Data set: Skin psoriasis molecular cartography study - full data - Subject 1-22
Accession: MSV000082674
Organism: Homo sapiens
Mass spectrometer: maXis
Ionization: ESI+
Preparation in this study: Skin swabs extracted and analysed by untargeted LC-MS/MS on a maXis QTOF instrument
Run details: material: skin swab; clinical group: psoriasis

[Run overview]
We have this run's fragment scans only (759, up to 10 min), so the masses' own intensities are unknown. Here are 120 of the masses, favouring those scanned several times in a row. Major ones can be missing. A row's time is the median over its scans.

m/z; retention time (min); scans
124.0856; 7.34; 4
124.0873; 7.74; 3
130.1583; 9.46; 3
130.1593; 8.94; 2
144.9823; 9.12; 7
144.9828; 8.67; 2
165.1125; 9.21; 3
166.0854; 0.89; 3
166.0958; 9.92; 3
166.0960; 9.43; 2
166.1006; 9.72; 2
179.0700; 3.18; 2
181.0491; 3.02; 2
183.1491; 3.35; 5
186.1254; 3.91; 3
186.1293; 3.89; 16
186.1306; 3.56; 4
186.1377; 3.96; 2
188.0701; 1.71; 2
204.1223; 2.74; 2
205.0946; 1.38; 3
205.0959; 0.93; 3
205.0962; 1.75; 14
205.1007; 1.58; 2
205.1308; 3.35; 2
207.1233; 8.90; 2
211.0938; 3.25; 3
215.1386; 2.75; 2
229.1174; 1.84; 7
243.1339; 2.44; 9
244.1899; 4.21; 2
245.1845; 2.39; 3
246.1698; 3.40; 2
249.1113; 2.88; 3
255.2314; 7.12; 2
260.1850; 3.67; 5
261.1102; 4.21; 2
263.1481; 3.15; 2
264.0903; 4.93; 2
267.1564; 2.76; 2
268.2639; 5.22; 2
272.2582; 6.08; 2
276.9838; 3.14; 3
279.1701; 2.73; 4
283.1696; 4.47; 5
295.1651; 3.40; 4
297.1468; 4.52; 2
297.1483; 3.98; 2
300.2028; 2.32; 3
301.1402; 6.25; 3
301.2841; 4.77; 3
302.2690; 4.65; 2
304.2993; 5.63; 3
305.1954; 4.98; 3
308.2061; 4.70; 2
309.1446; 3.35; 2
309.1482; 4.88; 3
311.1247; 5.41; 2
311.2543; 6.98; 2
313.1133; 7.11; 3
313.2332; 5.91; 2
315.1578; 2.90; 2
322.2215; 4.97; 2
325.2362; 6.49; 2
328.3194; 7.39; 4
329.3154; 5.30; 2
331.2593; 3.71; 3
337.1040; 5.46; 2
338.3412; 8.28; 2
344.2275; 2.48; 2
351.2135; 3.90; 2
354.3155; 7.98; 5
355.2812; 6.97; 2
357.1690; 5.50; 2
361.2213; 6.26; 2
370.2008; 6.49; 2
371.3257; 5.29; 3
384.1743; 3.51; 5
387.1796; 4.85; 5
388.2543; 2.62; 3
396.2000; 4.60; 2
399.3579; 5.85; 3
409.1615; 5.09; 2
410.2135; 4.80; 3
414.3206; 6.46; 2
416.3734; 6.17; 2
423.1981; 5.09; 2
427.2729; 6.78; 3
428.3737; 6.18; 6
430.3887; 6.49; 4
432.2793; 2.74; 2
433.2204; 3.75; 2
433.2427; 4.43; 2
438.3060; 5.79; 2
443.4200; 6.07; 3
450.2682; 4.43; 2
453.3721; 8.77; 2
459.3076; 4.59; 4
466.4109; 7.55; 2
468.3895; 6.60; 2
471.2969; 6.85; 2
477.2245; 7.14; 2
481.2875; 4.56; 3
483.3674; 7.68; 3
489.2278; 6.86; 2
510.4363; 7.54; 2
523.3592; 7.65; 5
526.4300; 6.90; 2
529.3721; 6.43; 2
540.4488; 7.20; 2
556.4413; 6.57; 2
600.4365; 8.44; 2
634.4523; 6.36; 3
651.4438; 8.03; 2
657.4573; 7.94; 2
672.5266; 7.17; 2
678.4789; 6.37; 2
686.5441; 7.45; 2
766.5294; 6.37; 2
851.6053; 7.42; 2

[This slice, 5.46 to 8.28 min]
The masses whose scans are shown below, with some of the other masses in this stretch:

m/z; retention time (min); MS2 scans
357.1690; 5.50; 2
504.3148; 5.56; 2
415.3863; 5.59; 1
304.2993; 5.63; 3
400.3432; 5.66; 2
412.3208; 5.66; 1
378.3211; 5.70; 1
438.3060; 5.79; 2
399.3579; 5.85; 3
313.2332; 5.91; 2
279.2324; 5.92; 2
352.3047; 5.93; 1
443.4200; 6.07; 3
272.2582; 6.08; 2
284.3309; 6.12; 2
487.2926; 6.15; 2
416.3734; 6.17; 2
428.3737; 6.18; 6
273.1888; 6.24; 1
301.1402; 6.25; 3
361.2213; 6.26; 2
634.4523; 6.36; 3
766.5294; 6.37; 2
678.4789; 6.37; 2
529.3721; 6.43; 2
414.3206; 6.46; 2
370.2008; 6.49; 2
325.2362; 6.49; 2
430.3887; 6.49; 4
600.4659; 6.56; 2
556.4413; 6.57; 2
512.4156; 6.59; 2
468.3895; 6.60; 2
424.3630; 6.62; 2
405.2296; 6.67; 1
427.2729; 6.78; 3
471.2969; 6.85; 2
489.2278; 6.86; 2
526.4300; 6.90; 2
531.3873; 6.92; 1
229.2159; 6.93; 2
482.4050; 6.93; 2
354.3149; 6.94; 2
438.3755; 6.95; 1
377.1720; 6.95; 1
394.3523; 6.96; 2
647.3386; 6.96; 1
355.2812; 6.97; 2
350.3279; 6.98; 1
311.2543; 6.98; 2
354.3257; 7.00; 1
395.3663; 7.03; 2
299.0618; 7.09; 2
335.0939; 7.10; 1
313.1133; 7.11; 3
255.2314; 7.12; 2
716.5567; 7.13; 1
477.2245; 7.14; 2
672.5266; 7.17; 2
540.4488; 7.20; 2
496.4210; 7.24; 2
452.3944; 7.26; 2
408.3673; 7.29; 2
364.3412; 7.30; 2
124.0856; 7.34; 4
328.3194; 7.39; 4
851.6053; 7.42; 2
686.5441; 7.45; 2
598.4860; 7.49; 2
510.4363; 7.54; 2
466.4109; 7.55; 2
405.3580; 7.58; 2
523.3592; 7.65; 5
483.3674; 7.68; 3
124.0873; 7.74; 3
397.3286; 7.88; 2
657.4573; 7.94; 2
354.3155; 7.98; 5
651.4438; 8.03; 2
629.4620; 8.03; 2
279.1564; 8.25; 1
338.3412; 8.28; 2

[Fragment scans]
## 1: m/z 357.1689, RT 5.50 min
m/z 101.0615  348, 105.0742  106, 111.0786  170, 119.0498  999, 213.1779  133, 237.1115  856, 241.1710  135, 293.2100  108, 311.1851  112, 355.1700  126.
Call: Ion formula probably C21H25O5+. This scan alone may not settle the call.
Assigned peaks:
  119.0498 C8H7O+
  237.1115 C13H17O4+

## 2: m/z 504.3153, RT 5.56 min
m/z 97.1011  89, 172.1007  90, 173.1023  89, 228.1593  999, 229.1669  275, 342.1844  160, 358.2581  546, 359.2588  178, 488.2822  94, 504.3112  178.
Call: Precursor loses C6H10O4 to 358.2581. Small ions: 173.1023 C6H13N4O2+, 97.1011 C7H13+. Formula: undetermined. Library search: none.

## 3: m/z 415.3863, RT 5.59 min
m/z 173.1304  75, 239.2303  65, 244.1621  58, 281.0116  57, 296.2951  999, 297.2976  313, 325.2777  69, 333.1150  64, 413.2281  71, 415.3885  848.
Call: Ion formula probably C24H51N2O3+. This scan alone may not settle the call.
Assigned peaks:
  296.2951 C19H38NO+
  415.3885 C24H51N2O3+ precursor
Possible structures for C24H51N2O3 [M]+ (probability):
  CCCCCCCCCCCCCCCC(=O)NCCC[N+](C)(C)CC(O)CO: 0.43
  other: 0.57

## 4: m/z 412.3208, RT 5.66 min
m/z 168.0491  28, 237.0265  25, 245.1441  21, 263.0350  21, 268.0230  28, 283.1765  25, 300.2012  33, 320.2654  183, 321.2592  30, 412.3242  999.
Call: Ion formula probably C27H42NO2+.

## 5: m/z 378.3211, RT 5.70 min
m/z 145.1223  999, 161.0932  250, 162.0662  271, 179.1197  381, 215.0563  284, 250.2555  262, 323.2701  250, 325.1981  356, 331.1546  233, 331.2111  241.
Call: Ion formula probably C20H44NO5+. Much of the strong signal is not assigned to this ion.

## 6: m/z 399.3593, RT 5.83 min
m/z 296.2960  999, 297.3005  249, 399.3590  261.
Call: Likely pendecamaine, CCCCCCCCCCCCCCCC(=O)NCCC[N+](C)(C)CC(=O)[O-] or a close isomer (C23H46N2O3, [M+H]+). Class: Carboxylic acids and derivatives.
Assigned peaks:
  296.2960 C19H38NO+
  399.3590 C23H47N2O3+ precursor

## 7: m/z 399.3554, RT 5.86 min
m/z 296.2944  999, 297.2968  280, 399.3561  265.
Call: Likely pendecamaine, CCCCCCCCCCCCCCCC(=O)NCCC[N+](C)(C)CC(=O)[O-] or a close isomer (C23H46N2O3, [M+H]+). This scan alone may not settle the call.
Assigned peaks:
  296.2944 C19H38NO+
  399.3561 C23H47N2O3+ precursor

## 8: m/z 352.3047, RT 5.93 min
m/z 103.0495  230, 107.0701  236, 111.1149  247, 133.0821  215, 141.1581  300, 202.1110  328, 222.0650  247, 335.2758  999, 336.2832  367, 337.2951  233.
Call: Ion formula probably C18H42NO5+. This ion alone may not settle the call. Much of the strong signal is not assigned to this ion.

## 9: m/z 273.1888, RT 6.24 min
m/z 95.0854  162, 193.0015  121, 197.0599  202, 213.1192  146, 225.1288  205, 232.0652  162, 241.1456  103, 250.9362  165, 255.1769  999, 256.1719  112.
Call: Precursor loses H2O to 255.1769. Candidate ion formulas, none certain: C15H29O2S+, score 0.54. The first would be C15H28O2S as [M+H]+. If C15H29O2S+: fragments: 255.1769 C15H27OS+, 225.1288 C13H21OS+, 95.0854 C7H11+. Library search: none.

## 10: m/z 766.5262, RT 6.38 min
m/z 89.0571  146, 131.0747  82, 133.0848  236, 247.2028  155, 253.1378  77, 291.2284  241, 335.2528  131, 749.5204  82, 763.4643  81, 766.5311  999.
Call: Ion formula probably C39H76NO13+. This scan alone may not settle the call.

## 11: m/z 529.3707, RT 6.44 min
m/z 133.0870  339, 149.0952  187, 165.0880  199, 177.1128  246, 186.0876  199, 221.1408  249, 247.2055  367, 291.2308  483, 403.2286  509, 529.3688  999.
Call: Ion formula probably C29H53O8+. This scan alone may not settle the call.

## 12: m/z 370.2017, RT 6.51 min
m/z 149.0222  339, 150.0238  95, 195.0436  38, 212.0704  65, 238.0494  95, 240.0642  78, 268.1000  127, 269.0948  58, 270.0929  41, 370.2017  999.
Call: Ion formula probably C22H28NO4+.

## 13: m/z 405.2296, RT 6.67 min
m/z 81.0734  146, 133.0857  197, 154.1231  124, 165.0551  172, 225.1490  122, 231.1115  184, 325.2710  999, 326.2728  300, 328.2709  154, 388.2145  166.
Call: Ion formula probably C18H38NaO6S+. This scan alone may not settle the call.

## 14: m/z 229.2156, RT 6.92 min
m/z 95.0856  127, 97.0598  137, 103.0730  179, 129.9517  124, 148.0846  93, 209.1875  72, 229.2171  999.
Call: Composition C14H29O2+; not identified further.

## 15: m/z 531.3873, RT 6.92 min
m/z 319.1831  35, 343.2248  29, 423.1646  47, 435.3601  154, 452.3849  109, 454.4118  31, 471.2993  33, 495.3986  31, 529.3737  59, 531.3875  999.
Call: Ion formula probably C27H56NaO8+. This ion alone may not settle the call.

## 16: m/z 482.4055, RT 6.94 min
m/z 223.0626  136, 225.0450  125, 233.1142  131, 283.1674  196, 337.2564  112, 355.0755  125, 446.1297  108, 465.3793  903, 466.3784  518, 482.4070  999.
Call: Composition C25H56NO7+; not identified further. This scan alone may not settle the call.

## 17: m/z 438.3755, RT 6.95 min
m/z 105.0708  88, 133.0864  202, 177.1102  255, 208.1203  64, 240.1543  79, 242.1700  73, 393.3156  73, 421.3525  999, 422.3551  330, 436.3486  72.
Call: Ion C23H52NO6+, likely [M+NH4]+ of C23H48O6; structure open. This scan alone may not settle the call.
Assigned peaks:
  105.0708 C8H9+
  421.3525 C23H49O6+
Possible structures for C23H48O6 [M+NH4]+ (probability):
  2-[2-[2-[2-(2-tridecoxyethoxy)ethoxy]ethoxy]ethoxy]ethanol, CCCCCCCCCCCCCOCCOCCOCCOCCOCCO: 0.10
  CC(C)CCCCCCCCCCOCCOCCOCCOCCOCCO: 0.03
  other: 0.87

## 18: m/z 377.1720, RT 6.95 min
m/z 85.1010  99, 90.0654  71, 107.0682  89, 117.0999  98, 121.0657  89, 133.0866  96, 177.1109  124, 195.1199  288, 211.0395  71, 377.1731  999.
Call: Small ions: 121.0657 C8H9O+, 85.1010 C6H13+. Formula: undetermined. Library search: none.

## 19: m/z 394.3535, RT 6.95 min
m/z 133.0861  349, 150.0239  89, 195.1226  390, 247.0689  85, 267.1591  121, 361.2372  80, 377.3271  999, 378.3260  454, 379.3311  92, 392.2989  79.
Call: Ion C21H48NO5+, likely [M+NH4]+ of C21H44O5; structure open. Class: Organooxygen compounds. This scan alone may not settle the call.
Assigned peaks:
  195.1226 C8H19O5+
  377.3271 C21H45O5+
Possible structures for C21H44O5 [M+NH4]+ (probability):
  2-[2-[2-(2-tridecoxyethoxy)ethoxy]ethoxy]ethanol, CCCCCCCCCCCCCOCCOCCOCCOCCO: 0.21
  2-[2-[2-[2-(11-methyldodecoxy)ethoxy]ethoxy]ethoxy]ethanol, CC(C)CCCCCCCCCCOCCOCCOCCOCCO: 0.09
  CCCCCCCCCC(C)CCOCCOCCOCCOCCO (in silico): 0.03
  other: 0.67

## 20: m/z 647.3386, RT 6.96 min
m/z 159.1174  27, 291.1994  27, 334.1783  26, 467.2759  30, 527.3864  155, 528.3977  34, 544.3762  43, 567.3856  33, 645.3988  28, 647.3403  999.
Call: Precursor loses C6H12O6 to 467.2759. Small ions: 159.1174 C12H15+. Formula: undetermined. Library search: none.

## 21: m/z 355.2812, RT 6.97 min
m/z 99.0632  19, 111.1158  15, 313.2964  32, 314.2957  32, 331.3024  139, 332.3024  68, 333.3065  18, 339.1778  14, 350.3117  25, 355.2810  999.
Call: Ion formula probably C21H39O4+. This scan alone may not settle the call.

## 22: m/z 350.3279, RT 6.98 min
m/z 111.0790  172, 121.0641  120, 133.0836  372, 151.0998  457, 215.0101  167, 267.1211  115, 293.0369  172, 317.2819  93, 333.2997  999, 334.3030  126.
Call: Ion formula probably C19H44NO4+. This scan alone may not settle the call.

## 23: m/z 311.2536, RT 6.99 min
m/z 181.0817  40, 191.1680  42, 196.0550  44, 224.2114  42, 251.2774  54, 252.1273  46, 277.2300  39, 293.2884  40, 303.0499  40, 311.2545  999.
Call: Ion formula probably C17H36NaO3+. This ion alone may not settle the call.

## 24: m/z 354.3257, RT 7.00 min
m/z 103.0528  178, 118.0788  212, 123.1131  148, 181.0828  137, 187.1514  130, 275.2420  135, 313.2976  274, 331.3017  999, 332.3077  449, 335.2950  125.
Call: Formula: undetermined. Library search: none.

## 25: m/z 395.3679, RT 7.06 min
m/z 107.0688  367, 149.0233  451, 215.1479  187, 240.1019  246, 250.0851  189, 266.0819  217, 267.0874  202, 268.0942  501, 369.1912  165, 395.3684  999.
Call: Ion formula probably C29H47+. This scan alone may not settle the call. Much of the strong signal is not assigned to this ion.

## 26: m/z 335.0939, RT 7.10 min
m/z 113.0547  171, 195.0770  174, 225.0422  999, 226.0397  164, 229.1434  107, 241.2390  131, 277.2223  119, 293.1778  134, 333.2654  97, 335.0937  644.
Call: Reads as siloxane background ion. This scan alone may not settle the call.

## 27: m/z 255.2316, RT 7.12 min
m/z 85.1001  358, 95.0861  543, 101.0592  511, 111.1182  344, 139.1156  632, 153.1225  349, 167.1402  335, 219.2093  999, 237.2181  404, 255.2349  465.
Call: Ion C16H31O2+, likely [M+H]+ of C16H30O2; structure open.

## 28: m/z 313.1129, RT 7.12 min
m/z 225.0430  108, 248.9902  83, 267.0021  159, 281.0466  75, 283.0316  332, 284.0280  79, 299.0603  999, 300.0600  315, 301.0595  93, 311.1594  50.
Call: Reads as siloxane background ion.

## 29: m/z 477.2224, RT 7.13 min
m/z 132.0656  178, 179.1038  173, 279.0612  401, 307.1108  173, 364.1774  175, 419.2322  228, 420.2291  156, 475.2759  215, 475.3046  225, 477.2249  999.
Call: Small ions: 132.0656 C5H10NO3+. Formula: undetermined. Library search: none.

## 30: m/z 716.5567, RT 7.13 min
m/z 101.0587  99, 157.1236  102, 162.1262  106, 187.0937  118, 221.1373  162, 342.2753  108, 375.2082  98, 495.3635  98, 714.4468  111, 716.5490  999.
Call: Ion formula probably C36H78NO12+. This scan alone may not settle the call.

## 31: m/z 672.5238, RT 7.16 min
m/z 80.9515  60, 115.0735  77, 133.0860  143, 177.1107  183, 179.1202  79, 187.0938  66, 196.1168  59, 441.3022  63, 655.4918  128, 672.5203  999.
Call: Ion formula probably C34H74NO11+.

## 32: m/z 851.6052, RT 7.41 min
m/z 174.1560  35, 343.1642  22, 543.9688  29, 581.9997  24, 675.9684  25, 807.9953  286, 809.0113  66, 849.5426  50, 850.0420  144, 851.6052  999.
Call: Composition C43H88NaO14+; not identified further. This ion alone may not settle the call.

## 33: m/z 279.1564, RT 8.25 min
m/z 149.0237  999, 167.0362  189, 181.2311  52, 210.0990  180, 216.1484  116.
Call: Ion formula probably C14H24NaO4+.

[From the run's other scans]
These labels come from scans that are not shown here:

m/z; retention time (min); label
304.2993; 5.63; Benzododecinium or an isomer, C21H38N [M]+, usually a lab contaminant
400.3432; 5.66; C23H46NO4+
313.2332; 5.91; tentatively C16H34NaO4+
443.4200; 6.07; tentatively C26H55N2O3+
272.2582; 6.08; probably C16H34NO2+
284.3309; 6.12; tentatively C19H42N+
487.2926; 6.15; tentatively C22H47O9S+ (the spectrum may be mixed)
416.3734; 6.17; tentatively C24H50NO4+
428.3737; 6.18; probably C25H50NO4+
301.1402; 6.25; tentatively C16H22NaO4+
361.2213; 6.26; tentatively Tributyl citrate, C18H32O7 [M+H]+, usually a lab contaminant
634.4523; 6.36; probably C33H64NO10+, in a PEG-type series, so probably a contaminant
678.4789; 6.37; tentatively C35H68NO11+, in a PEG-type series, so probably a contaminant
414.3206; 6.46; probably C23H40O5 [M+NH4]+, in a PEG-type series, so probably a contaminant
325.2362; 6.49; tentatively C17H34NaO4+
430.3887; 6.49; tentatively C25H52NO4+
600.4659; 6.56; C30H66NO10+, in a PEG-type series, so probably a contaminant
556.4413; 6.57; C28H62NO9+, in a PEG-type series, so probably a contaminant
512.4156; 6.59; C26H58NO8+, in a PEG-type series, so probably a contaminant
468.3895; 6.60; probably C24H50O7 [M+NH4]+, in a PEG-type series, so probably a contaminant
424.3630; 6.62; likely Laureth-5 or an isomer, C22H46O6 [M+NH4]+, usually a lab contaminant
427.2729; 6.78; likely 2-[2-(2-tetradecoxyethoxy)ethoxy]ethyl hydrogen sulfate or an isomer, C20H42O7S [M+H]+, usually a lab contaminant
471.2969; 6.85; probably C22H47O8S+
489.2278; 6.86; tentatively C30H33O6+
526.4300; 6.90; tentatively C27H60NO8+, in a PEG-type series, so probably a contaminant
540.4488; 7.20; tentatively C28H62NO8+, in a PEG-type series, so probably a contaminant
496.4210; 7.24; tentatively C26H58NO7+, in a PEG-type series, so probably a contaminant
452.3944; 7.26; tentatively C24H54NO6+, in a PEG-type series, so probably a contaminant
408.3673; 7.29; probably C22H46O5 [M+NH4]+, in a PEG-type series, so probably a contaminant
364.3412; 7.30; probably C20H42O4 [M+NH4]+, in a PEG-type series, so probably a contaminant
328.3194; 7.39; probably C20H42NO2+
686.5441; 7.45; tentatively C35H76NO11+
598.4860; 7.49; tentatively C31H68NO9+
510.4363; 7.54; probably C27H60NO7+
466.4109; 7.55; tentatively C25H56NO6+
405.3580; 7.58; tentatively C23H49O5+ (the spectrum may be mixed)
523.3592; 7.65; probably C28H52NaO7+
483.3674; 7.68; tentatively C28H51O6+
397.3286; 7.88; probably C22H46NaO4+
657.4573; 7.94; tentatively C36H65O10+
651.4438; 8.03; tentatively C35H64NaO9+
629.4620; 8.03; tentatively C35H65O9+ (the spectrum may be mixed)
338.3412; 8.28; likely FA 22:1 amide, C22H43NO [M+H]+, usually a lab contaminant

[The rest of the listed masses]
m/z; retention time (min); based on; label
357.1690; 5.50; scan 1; tentatively C21H25O5+
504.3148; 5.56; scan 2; unassigned
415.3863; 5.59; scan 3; tentatively C24H51N2O3+
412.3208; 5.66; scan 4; tentatively C27H42NO2+
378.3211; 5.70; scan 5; tentatively C20H44NO5+ (the spectrum may be mixed)
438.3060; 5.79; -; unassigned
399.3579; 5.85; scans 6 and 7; likely pendecamaine or an isomer, C23H46N2O3 [M+H]+, usually a lab contaminant
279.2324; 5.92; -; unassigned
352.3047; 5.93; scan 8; tentatively C18H42NO5+ (the spectrum may be mixed)
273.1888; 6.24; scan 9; unassigned
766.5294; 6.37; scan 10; tentatively C39H76NO13+, in a PEG-type series, so probably a contaminant
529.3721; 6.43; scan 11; tentatively C29H53O8+
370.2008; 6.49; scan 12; tentatively C22H28NO4+
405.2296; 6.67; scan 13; tentatively C18H38NaO6S+
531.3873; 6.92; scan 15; tentatively C27H56NaO8+
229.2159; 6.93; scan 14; probably C14H29O2+
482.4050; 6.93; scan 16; probably C25H56NO7+, in a PEG-type series, so probably a contaminant
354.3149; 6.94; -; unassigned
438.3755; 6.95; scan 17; probably C23H48O6 [M+NH4]+, in a PEG-type series, so probably a contaminant
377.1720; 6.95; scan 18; unassigned
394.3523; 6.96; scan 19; probably C21H44O5 [M+NH4]+, in a PEG-type series, so probably a contaminant
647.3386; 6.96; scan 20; unassigned
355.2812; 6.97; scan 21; tentatively C21H39O4+
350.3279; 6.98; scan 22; tentatively C19H44NO4+, in a PEG-type series, so probably a contaminant
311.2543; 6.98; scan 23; tentatively C17H36NaO3+
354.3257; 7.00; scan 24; unassigned
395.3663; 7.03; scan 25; tentatively C29H47+ (the spectrum may be mixed)
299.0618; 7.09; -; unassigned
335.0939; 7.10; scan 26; probably a siloxane background ion
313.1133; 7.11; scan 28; probably a siloxane background ion
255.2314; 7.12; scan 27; probably C16H30O2 [M+H]+
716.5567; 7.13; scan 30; tentatively C36H78NO12+, in a PEG-type series, so probably a contaminant
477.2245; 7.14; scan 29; unassigned
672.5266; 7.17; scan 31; tentatively C34H74NO11+, in a PEG-type series, so probably a contaminant
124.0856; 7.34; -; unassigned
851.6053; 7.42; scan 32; probably C43H88NaO14+
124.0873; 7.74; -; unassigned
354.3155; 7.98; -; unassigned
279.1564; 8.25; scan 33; tentatively C14H24NaO4+